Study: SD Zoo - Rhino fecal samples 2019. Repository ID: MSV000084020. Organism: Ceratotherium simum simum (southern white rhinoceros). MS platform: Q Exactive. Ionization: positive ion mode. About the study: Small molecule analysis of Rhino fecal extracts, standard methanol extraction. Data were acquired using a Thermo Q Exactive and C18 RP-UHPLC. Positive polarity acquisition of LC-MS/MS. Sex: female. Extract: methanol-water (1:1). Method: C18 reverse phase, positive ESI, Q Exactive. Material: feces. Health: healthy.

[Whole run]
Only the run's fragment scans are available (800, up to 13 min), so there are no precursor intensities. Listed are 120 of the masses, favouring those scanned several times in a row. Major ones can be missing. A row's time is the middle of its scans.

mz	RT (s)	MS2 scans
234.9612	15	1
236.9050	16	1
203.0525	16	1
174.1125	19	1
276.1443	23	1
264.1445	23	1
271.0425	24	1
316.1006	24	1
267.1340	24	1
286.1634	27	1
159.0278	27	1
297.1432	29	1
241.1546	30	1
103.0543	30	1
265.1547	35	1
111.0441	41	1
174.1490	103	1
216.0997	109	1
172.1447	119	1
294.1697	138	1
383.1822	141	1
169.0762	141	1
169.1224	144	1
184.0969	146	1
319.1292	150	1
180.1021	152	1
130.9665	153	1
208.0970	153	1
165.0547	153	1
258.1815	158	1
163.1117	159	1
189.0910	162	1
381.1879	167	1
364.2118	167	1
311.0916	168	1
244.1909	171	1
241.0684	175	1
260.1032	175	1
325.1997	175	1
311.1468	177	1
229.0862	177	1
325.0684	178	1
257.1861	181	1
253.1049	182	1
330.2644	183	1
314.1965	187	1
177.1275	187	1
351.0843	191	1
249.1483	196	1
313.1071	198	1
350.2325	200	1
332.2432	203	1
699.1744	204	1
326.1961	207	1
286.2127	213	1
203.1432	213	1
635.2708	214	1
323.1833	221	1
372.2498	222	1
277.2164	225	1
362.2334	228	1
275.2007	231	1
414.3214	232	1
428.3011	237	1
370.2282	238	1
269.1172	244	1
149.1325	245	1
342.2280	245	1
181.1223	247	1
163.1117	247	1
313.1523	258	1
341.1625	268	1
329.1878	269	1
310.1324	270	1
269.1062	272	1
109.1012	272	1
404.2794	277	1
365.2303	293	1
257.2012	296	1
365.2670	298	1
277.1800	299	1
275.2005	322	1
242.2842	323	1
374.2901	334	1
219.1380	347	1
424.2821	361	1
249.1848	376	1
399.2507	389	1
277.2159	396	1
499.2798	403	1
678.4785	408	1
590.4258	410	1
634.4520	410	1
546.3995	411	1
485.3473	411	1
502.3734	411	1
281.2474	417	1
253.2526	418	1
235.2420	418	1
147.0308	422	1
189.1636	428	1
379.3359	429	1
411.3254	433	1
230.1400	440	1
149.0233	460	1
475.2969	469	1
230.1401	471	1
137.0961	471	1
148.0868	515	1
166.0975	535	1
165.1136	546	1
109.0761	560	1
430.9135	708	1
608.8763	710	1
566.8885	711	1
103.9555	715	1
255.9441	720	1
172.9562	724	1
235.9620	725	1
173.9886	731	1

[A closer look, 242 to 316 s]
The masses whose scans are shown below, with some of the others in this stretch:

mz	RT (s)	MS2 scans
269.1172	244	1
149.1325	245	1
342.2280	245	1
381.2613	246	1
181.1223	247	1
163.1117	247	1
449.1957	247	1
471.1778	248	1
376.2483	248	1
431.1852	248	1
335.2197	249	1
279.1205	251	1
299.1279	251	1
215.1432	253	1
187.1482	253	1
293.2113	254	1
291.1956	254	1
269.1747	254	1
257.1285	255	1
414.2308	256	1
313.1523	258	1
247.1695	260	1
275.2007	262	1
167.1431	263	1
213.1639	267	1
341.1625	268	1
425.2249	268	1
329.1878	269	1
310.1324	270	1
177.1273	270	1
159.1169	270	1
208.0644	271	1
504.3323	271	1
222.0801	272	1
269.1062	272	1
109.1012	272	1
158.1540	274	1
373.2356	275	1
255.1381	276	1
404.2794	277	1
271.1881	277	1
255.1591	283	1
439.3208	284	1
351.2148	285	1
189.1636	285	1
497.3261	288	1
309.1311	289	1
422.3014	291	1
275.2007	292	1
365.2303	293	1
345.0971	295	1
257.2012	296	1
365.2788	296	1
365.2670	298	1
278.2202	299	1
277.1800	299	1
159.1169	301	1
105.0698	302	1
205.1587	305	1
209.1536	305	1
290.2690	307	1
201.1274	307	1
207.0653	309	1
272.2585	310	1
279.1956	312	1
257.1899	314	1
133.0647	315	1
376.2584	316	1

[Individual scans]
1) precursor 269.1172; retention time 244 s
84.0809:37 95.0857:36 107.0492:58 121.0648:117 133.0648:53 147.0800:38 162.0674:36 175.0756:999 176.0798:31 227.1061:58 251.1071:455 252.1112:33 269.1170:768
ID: The ion is C17H17O3+.
Peaks: 269.1170 = C17H17O3+ precursor | 251.1071 = C17H15O2+ | 227.1061 = C15H15O2+ | 175.0756 = C11H11O2+ | 133.0648 = C9H9O+ | 121.0648 = C8H9O+ | 107.0492 = C7H7O+
Ranked candidates: Diphenolic acid, CC(CCC(=O)O)(c1ccc(O)cc1)c1ccc(O)cc1 as [M+H-H2O]+ 0.29 | CC(=O)C(=Cc1ccc(O)cc1)Cc1ccc(O)cc1 as [M+H]+ 0.06 | not listed 0.65

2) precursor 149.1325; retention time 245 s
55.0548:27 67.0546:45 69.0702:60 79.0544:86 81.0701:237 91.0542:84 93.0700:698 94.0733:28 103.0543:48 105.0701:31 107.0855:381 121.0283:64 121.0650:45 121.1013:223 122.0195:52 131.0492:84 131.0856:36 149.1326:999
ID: The ion is C11H17+.
Peaks: 149.1326 = C11H17+ precursor | 121.1013 = C9H13+ | 107.0855 = C8H11+ | 105.0701 = C8H9+ | 93.0700 = C7H9+ | 91.0542 = C7H7+ | 81.0701 = C6H9+ | 79.0544 = C6H7+ | 69.0702 = C5H9+ | 67.0546 = C5H7+

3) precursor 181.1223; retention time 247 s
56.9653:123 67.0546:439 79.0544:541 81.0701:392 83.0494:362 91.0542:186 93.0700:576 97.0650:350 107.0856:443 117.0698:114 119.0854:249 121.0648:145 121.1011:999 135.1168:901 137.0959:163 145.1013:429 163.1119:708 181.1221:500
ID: The ion is C11H17O2+.
Peaks: 181.1221 = C11H17O2+ precursor | 163.1119 = C11H15O+ | 145.1013 = C11H13+ | 137.0959 = C9H13O+ | 135.1168 = C10H15+ | 121.1011 = C9H13+ | 121.0648 = C8H9O+ | 119.0854 = C9H11+ | 117.0698 = C9H9+ | 107.0856 = C8H11+ | 97.0650 = C6H9O+ | 93.0700 = C7H9+ | 91.0542 = C7H7+ | 83.0494 = C5H7O+ | 81.0701 = C6H9+ | 79.0544 = C6H7+ | 67.0546 = C5H7+

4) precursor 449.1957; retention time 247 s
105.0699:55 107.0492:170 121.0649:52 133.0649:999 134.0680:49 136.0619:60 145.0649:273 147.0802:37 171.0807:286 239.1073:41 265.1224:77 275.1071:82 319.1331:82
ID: The ion is C27H29O6+.
Peaks: 319.1331 = C21H19O3+ | 275.1071 = C19H15O2+ | 265.1224 = C18H17O2+ | 239.1073 = C16H15O2+ | 171.0807 = C12H11O+ | 145.0649 = C10H9O+ | 133.0649 = C9H9O+ | 121.0649 = C8H9O+ | 107.0492 = C7H7O+ | 105.0699 = C8H9+

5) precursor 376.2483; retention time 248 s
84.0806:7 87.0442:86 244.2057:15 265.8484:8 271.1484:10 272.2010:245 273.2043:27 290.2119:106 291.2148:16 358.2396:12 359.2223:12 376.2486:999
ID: Best ion formula, uncertain: C22H34NO4+.
Peaks: 376.2486 = C22H34NO4+ precursor | 359.2223 = C22H31O4+ | 290.2119 = C18H28NO2+ | 272.2010 = C18H26NO+ | 244.2057 = C17H26N+ | 87.0442 = C4H7O2+

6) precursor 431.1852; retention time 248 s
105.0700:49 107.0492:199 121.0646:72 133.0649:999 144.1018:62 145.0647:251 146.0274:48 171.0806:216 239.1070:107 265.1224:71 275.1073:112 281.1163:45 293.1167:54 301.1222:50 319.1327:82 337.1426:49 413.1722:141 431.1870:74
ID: The ion is C27H27O5+.
Peaks: 431.1870 = C27H27O5+ precursor | 319.1327 = C21H19O3+ | 301.1222 = C21H17O2+ | 293.1167 = C19H17O3+ | 275.1073 = C19H15O2+ | 265.1224 = C18H17O2+ | 239.1070 = C16H15O2+ | 171.0806 = C12H11O+ | 145.0647 = C10H9O+ | 133.0649 = C9H9O+ | 121.0646 = C8H9O+ | 107.0492 = C7H7O+ | 105.0700 = C8H9+

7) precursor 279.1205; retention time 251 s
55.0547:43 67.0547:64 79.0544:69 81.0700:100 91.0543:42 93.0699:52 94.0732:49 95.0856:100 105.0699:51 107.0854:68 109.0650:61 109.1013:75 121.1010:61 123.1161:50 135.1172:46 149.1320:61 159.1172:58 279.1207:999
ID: The ion is C13H20NaO5+. This ion alone may not settle the call.
Peaks: 279.1207 = C13H20NaO5+ precursor | 159.1172 = C12H15+ | 149.1320 = C11H17+ | 135.1172 = C10H15+ | 123.1161 = C9H15+ | 121.1010 = C9H13+ | 109.1013 = C8H13+ | 109.0650 = C7H9O+ | 107.0854 = C8H11+ | 105.0699 = C8H9+ | 95.0856 = C7H11+ | 93.0699 = C7H9+ | 91.0543 = C7H7+ | 81.0700 = C6H9+ | 79.0544 = C6H7+ | 67.0547 = C5H7+ | 55.0547 = C4H7+

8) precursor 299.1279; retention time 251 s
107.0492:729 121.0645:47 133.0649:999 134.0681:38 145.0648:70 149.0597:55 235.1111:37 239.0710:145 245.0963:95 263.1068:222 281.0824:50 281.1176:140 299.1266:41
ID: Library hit: Enterolactone; C18H18O4; [M+H]+; O1CC(Cc2cccc(O)c2)C(Cc2cccc(O)c2)C1=O.
Peaks: 299.1266 = C18H19O4+ precursor | 281.1176 = C18H17O3+ | 263.1068 = C18H15O2+ | 245.0963 = C18H13O+ | 235.1111 = C17H15O+ | 149.0597 = C9H9O2+ | 145.0648 = C10H9O+ | 133.0649 = C9H9O+ | 121.0645 = C8H9O+ | 107.0492 = C7H7O+ (piece *Cc1cccc(O)c1)

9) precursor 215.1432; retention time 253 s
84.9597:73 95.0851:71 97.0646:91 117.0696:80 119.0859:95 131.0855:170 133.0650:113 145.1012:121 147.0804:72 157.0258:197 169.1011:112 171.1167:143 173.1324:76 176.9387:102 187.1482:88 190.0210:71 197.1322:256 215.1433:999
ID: The ion is C15H19O+.
Peaks: 215.1433 = C15H19O+ precursor | 197.1322 = C15H17+ | 187.1482 = C14H19+ | 173.1324 = C13H17+ | 171.1167 = C13H15+ | 169.1011 = C13H13+ | 147.0804 = C10H11O+ | 145.1012 = C11H13+ | 133.0650 = C9H9O+ | 131.0855 = C10H11+ | 119.0859 = C9H11+ | 117.0696 = C9H9+ | 97.0646 = C6H9O+ | 95.0851 = C7H11+
Ranked candidates for C15H20O2 [M+H-H2O]+: C=C1C(=O)OC2CC3(C)CCCC(=C)C3CC12 0.10 | not listed 0.90

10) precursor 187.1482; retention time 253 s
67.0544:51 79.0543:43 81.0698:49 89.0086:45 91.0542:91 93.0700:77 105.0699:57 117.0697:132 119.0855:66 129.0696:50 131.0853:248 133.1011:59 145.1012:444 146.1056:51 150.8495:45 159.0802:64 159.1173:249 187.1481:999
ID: The ion is C14H19+.
Peaks: 187.1481 = C14H19+ precursor | 159.1173 = C12H15+ | 145.1012 = C11H13+ | 133.1011 = C10H13+ | 131.0853 = C10H11+ | 129.0696 = C10H9+ | 119.0855 = C9H11+ | 117.0697 = C9H9+ | 105.0699 = C8H9+ | 93.0700 = C7H9+ | 91.0542 = C7H7+ | 81.0698 = C6H9+ | 79.0543 = C6H7+ | 67.0544 = C5H7+

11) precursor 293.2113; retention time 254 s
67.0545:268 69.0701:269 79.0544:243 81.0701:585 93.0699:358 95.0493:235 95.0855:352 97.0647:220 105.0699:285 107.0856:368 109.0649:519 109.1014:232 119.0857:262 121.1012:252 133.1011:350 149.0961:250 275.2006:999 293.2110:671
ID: The ion is C18H29O3+.
Peaks: 293.2110 = C18H29O3+ precursor | 275.2006 = C18H27O2+ | 149.0961 = C10H13O+ | 133.1011 = C10H13+ | 121.1012 = C9H13+ | 119.0857 = C9H11+ | 109.1014 = C8H13+ | 109.0649 = C7H9O+ | 107.0856 = C8H11+ | 105.0699 = C8H9+ | 97.0647 = C6H9O+ | 95.0855 = C7H11+ | 95.0493 = C6H7O+ | 93.0699 = C7H9+ | 81.0701 = C6H9+ | 79.0544 = C6H7+ | 69.0701 = C5H9+ | 67.0545 = C5H7+

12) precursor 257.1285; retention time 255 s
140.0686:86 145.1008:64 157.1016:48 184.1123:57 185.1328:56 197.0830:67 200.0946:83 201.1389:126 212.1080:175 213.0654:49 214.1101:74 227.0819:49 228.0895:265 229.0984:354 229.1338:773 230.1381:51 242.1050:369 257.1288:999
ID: The ion is C15H17N2O2+.
Peaks: 257.1288 = C15H17N2O2+ precursor | 242.1050 = C14H14N2O2+• | 229.1338 = C14H17N2O+ | 228.0895 = C13H12N2O2+• | 227.0819 = C13H11N2O2+ | 213.0654 = C12H9N2O2+ | 212.1080 = C14H14NO+ | 201.1389 = C13H17N2+ | 200.0946 = C12H12N2O+• | 185.1328 = C14H17+ | 184.1123 = C13H14N+ | 157.1016 = C12H13+ | 145.1008 = C11H13+

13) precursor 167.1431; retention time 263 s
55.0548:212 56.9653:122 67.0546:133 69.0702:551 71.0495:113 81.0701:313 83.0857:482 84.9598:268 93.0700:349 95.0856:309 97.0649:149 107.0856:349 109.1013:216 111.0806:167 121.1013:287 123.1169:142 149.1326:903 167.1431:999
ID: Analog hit: Citronellic acid | CC(C)=CCCC(C)CC(=O)O | [M+H-H2O]+ | delta +14.0157 | +CH2. Ion formula C11H19O+. Probably one more CH2 (methylated form or homolog); the site is not known.
Peaks: 167.1431 = C11H19O+ precursor | 149.1326 = C11H17+ | 123.1169 = C9H15+ | 121.1013 = C9H13+ | 111.0806 = C7H11O+ | 109.1013 = C8H13+ | 107.0856 = C8H11+ | 97.0649 = C6H9O+ | 95.0856 = C7H11+ | 93.0700 = C7H9+ | 83.0857 = C6H11+ | 81.0701 = C6H9+ | 71.0495 = C4H7O+ | 69.0702 = C5H9+ | 67.0546 = C5H7+ | 55.0548 = C4H7+

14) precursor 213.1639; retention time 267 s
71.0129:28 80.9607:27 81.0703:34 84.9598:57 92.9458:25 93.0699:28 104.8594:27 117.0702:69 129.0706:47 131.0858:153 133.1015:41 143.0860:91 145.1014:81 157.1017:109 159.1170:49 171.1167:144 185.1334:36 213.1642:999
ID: The ion is C16H21+. This scan alone may not settle the call.
Peaks: 213.1642 = C16H21+ precursor | 185.1334 = C14H17+ | 171.1167 = C13H15+ | 159.1170 = C12H15+ | 157.1017 = C12H13+ | 145.1014 = C11H13+ | 143.0860 = C11H11+ | 133.1015 = C10H13+ | 131.0858 = C10H11+ | 129.0706 = C10H9+ | 117.0702 = C9H9+ | 93.0699 = C7H9+ | 81.0703 = C6H9+

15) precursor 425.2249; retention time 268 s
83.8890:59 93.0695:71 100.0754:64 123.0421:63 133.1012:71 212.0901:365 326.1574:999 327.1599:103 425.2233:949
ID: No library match. Formula: undetermined. Small ions: 133.1012 C10H13+, 100.0754 C5H10NO+, 93.0695 C7H9+.

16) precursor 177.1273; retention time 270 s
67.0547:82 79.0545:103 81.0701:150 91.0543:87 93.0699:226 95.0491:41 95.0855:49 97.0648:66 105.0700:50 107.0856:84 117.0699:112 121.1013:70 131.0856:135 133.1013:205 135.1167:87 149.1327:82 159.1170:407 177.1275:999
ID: The ion is C12H17O+.
Peaks: 177.1275 = C12H17O+ precursor | 159.1170 = C12H15+ | 149.1327 = C11H17+ | 135.1167 = C10H15+ | 133.1013 = C10H13+ | 131.0856 = C10H11+ | 121.1013 = C9H13+ | 117.0699 = C9H9+ | 107.0856 = C8H11+ | 105.0700 = C8H9+ | 97.0648 = C6H9O+ | 95.0855 = C7H11+ | 95.0491 = C6H7O+ | 93.0699 = C7H9+ | 91.0543 = C7H7+ | 81.0701 = C6H9+ | 79.0545 = C6H7+ | 67.0547 = C5H7+

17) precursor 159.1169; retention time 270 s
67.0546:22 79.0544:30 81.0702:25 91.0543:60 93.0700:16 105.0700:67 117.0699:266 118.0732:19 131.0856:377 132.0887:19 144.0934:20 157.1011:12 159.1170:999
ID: The ion is C12H15+.
Peaks: 159.1170 = C12H15+ precursor | 131.0856 = C10H11+ | 117.0699 = C9H9+ | 105.0700 = C8H9+ | 93.0700 = C7H9+ | 91.0543 = C7H7+ | 81.0702 = C6H9+ | 79.0544 = C6H7+ | 67.0546 = C5H7+

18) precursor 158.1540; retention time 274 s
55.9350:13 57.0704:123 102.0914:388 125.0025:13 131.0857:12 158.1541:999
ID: Likely formula C9H19NO ([M+H]+, ion C9H20NO+).
Peaks: 158.1541 = C9H20NO+ precursor | 102.0914 = C5H12NO+ | 57.0704 = C4H9+

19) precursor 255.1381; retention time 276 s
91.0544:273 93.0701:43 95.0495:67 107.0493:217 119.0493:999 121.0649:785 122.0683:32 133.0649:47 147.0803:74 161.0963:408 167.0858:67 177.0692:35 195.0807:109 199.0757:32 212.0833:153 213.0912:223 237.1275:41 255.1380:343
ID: The ion is C17H19O2+.
Peaks: 255.1380 = C17H19O2+ precursor | 237.1275 = C17H17O+ | 213.0912 = C14H13O2+ | 212.0833 = C14H12O2+• | 195.0807 = C14H11O+ | 167.0858 = C13H11+ | 161.0963 = C11H13O+ | 147.0803 = C10H11O+ | 133.0649 = C9H9O+ | 121.0649 = C8H9O+ | 119.0493 = C8H7O+ | 107.0493 = C7H7O+ | 95.0495 = C6H7O+ | 93.0701 = C7H9+ | 91.0544 = C7H7+

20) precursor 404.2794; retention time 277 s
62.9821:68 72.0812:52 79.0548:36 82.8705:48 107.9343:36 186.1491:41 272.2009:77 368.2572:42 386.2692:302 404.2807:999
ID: Likely formula C24H37NO4 ([M+H]+, ion C24H38NO4+).
Peaks: 404.2807 = C24H38NO4+ precursor | 386.2692 = C24H36NO3+ | 272.2009 = C18H26NO+ | 186.1491 = C10H20NO2+ | 79.0548 = C6H7+ | 72.0812 = C4H10N+

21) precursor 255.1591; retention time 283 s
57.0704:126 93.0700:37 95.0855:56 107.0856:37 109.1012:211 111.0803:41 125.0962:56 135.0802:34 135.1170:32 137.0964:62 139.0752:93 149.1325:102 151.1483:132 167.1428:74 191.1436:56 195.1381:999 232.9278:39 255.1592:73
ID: Likely formula C14H22O4 ([M+H]+, ion C14H23O4+).
Peaks: 255.1592 = C14H23O4+ precursor | 195.1381 = C12H19O2+ | 191.1436 = C13H19O+ | 167.1428 = C11H19O+ | 151.1483 = C11H19+ | 149.1325 = C11H17+ | 139.0752 = C8H11O2+ | 137.0964 = C9H13O+ | 125.0962 = C8H13O+ | 111.0803 = C7H11O+ | 109.1012 = C8H13+ | 95.0855 = C7H11+ | 57.0704 = C4H9+

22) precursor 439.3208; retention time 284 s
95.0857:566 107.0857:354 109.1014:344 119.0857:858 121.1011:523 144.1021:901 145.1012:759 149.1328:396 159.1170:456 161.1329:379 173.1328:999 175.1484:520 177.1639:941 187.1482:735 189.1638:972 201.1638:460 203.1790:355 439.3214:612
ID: The ion is C29H43O3+.
Peaks: 439.3214 = C29H43O3+ precursor | 203.1790 = C15H23+ | 201.1638 = C15H21+ | 189.1638 = C14H21+ | 187.1482 = C14H19+ | 177.1639 = C13H21+ | 175.1484 = C13H19+ | 173.1328 = C13H17+ | 161.1329 = C12H17+ | 159.1170 = C12H15+ | 149.1328 = C11H17+ | 145.1012 = C11H13+ | 121.1011 = C9H13+ | 119.0857 = C9H11+ | 109.1014 = C8H13+ | 107.0857 = C8H11+ | 95.0857 = C7H11+

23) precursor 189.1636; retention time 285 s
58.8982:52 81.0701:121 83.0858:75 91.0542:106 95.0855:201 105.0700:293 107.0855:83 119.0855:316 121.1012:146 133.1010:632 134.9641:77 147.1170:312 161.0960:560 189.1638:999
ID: The ion is C14H21+.
Peaks: 189.1638 = C14H21+ precursor | 147.1170 = C11H15+ | 133.1010 = C10H13+ | 121.1012 = C9H13+ | 119.0855 = C9H11+ | 107.0855 = C8H11+ | 105.0700 = C8H9+ | 95.0855 = C7H11+ | 91.0542 = C7H7+ | 83.0858 = C6H11+ | 81.0701 = C6H9+

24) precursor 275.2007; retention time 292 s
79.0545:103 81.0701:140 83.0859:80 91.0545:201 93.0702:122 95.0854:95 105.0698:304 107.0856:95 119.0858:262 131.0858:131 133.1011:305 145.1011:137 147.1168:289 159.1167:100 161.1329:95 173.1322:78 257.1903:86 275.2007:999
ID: The ion is C18H27O2+.
Peaks: 275.2007 = C18H27O2+ precursor | 257.1903 = C18H25O+ | 173.1322 = C13H17+ | 161.1329 = C12H17+ | 159.1167 = C12H15+ | 147.1168 = C11H15+ | 145.1011 = C11H13+ | 133.1011 = C10H13+ | 131.0858 = C10H11+ | 119.0858 = C9H11+ | 107.0856 = C8H11+ | 105.0698 = C8H9+ | 95.0854 = C7H11+ | 93.0702 = C7H9+ | 91.0545 = C7H7+ | 83.0859 = C6H11+ | 81.0701 = C6H9+ | 79.0545 = C6H7+

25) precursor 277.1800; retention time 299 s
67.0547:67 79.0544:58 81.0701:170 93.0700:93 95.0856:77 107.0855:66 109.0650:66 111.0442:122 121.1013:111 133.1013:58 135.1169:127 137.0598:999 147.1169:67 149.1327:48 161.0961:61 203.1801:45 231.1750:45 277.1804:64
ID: The ion is C17H25O3+.
Peaks: 277.1804 = C17H25O3+ precursor | 231.1750 = C16H23O+ | 203.1801 = C15H23+ | 161.0961 = C11H13O+ | 149.1327 = C11H17+ | 147.1169 = C11H15+ | 137.0598 = C8H9O2+ | 135.1169 = C10H15+ | 133.1013 = C10H13+ | 121.1013 = C9H13+ | 111.0442 = C6H7O2+ | 109.0650 = C7H9O+ | 107.0855 = C8H11+ | 95.0856 = C7H11+ | 93.0700 = C7H9+ | 81.0701 = C6H9+ | 79.0544 = C6H7+ | 67.0547 = C5H7+

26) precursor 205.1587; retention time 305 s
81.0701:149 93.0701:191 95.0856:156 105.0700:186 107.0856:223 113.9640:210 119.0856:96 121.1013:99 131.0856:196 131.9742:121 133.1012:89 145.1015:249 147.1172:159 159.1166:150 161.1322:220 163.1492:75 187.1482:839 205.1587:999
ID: The ion is C14H21O+.
Peaks: 205.1587 = C14H21O+ precursor | 187.1482 = C14H19+ | 163.1492 = C12H19+ | 161.1322 = C12H17+ | 159.1166 = C12H15+ | 147.1172 = C11H15+ | 145.1015 = C11H13+ | 133.1012 = C10H13+ | 131.0856 = C10H11+ | 121.1013 = C9H13+ | 119.0856 = C9H11+ | 107.0856 = C8H11+ | 105.0700 = C8H9+ | 95.0856 = C7H11+ | 93.0701 = C7H9+ | 81.0701 = C6H9+

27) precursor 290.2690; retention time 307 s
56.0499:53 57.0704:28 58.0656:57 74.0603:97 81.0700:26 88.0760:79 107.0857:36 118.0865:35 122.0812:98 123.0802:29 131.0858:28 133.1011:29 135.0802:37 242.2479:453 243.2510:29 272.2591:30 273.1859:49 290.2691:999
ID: The ion is C16H36NO3+.
Peaks: 290.2691 = C16H36NO3+ precursor | 272.2591 = C16H34NO2+ | 242.2479 = C15H32NO+ | 133.1011 = C10H13+ | 123.0802 = C8H11O+ | 122.0812 = C4H12NO3+ | 118.0865 = C5H12NO2+ | 107.0857 = C8H11+ | 88.0760 = C4H10NO+ | 81.0700 = C6H9+ | 74.0603 = C3H8NO+ | 58.0656 = C3H8N+ | 57.0704 = C4H9+ | 56.0499 = C3H6N+

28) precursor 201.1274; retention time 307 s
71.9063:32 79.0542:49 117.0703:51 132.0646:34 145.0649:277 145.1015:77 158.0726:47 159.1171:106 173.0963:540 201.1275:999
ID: The ion is C14H17O+.
Peaks: 201.1275 = C14H17O+ precursor | 173.0963 = C12H13O+ | 159.1171 = C12H15+ | 145.1015 = C11H13+ | 145.0649 = C10H9O+ | 117.0703 = C9H9+ | 79.0542 = C6H7+

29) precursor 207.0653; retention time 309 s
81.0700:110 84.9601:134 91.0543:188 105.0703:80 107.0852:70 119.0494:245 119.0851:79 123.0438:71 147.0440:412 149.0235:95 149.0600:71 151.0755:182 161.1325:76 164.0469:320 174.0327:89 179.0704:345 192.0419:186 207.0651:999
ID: The ion is C11H11O4+.
Peaks: 207.0651 = C11H11O4+ precursor | 192.0419 = C10H8O4+• | 179.0704 = C10H11O3+ | 164.0469 = C9H8O3+• | 151.0755 = C9H11O2+ | 149.0600 = C9H9O2+ | 149.0235 = C8H5O3+ | 147.0440 = C9H7O2+ | 123.0438 = C7H7O2+ | 119.0851 = C9H11+ | 119.0494 = C8H7O+ | 107.0852 = C8H11+ | 105.0703 = C8H9+ | 91.0543 = C7H7+

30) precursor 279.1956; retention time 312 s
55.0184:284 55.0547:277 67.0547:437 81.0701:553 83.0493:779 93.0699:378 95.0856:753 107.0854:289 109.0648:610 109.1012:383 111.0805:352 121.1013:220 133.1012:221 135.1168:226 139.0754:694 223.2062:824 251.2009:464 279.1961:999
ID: The ion is C17H27O3+.
Peaks: 279.1961 = C17H27O3+ precursor | 251.2009 = C16H27O2+ | 223.2062 = C15H27O+ | 139.0754 = C8H11O2+ | 135.1168 = C10H15+ | 133.1012 = C10H13+ | 121.1013 = C9H13+ | 111.0805 = C7H11O+ | 109.1012 = C8H13+ | 109.0648 = C7H9O+ | 107.0854 = C8H11+ | 95.0856 = C7H11+ | 93.0699 = C7H9+ | 83.0493 = C5H7O+ | 81.0701 = C6H9+ | 67.0547 = C5H7+ | 55.0547 = C4H7+ | 55.0184 = C3H3O+

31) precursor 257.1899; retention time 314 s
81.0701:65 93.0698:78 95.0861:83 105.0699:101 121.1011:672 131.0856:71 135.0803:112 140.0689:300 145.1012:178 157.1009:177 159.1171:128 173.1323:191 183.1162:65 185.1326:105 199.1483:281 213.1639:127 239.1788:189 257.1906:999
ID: The ion is C18H25O+.
Peaks: 257.1906 = C18H25O+ precursor | 239.1788 = C18H23+ | 213.1639 = C16H21+ | 199.1483 = C15H19+ | 185.1326 = C14H17+ | 183.1162 = C14H15+ | 173.1323 = C13H17+ | 159.1171 = C12H15+ | 157.1009 = C12H13+ | 145.1012 = C11H13+ | 135.0803 = C9H11O+ | 131.0856 = C10H11+ | 121.1011 = C9H13+ | 105.0699 = C8H9+ | 95.0861 = C7H11+ | 93.0698 = C7H9+ | 81.0701 = C6H9+
Ranked candidates for C18H26O2 [M+H-H2O]+: CC(=O)C=CC=C(C)C=CC1=C(C)C(O)CCC1(C)C 0.15 | CC(=O)C=CC=C(C)C=CC1C(C)=CC(O)CC1(C)C 0.11 | not listed 0.74

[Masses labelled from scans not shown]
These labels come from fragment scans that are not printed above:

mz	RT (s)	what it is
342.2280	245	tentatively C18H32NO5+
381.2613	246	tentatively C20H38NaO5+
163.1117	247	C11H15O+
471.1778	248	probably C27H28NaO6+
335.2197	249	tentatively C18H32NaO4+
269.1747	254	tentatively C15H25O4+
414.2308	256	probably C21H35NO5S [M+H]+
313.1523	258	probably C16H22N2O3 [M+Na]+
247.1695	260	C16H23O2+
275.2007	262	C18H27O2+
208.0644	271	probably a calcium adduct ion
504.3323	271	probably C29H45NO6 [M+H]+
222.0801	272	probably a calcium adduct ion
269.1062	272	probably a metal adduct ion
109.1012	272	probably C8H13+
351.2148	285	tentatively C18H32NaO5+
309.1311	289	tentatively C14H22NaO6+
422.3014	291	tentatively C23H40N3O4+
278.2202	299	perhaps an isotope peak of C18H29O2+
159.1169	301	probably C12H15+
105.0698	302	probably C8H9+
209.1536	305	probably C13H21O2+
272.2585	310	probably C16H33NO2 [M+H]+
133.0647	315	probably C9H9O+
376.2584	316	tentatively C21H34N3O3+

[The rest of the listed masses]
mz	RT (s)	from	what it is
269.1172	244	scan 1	C17H17O3+
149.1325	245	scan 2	C11H17+
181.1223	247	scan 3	C11H17O2+
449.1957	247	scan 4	C27H29O6+
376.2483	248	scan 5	tentatively C22H34NO4+
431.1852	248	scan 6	C27H27O5+
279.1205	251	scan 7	probably C13H20NaO5+
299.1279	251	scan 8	putatively Enterolactone, C18H18O4 [M+H]+
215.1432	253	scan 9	C15H19O+
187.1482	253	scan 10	C14H19+
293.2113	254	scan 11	C18H29O3+
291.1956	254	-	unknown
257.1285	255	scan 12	C15H17N2O2+
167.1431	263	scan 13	C11H19O+
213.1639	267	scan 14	probably C16H21+
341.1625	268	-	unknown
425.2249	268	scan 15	unknown
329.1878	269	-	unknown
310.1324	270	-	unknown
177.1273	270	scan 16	C12H17O+
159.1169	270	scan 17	C12H15+
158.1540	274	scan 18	probably C9H19NO [M+H]+
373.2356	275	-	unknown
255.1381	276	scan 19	C17H19O2+
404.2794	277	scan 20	probably C24H37NO4 [M+H]+
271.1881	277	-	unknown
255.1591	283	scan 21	probably C14H22O4 [M+H]+
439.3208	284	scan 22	C29H43O3+
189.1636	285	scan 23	C14H21+
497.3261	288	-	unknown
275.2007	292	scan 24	C18H27O2+
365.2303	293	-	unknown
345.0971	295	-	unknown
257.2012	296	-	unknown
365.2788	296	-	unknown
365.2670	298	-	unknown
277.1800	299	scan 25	C17H25O3+
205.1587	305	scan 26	C14H21O+
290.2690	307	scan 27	C16H36NO3+
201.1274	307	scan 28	C14H17O+
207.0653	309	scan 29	C11H11O4+
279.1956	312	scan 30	C17H27O3+
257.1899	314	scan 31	C18H25O+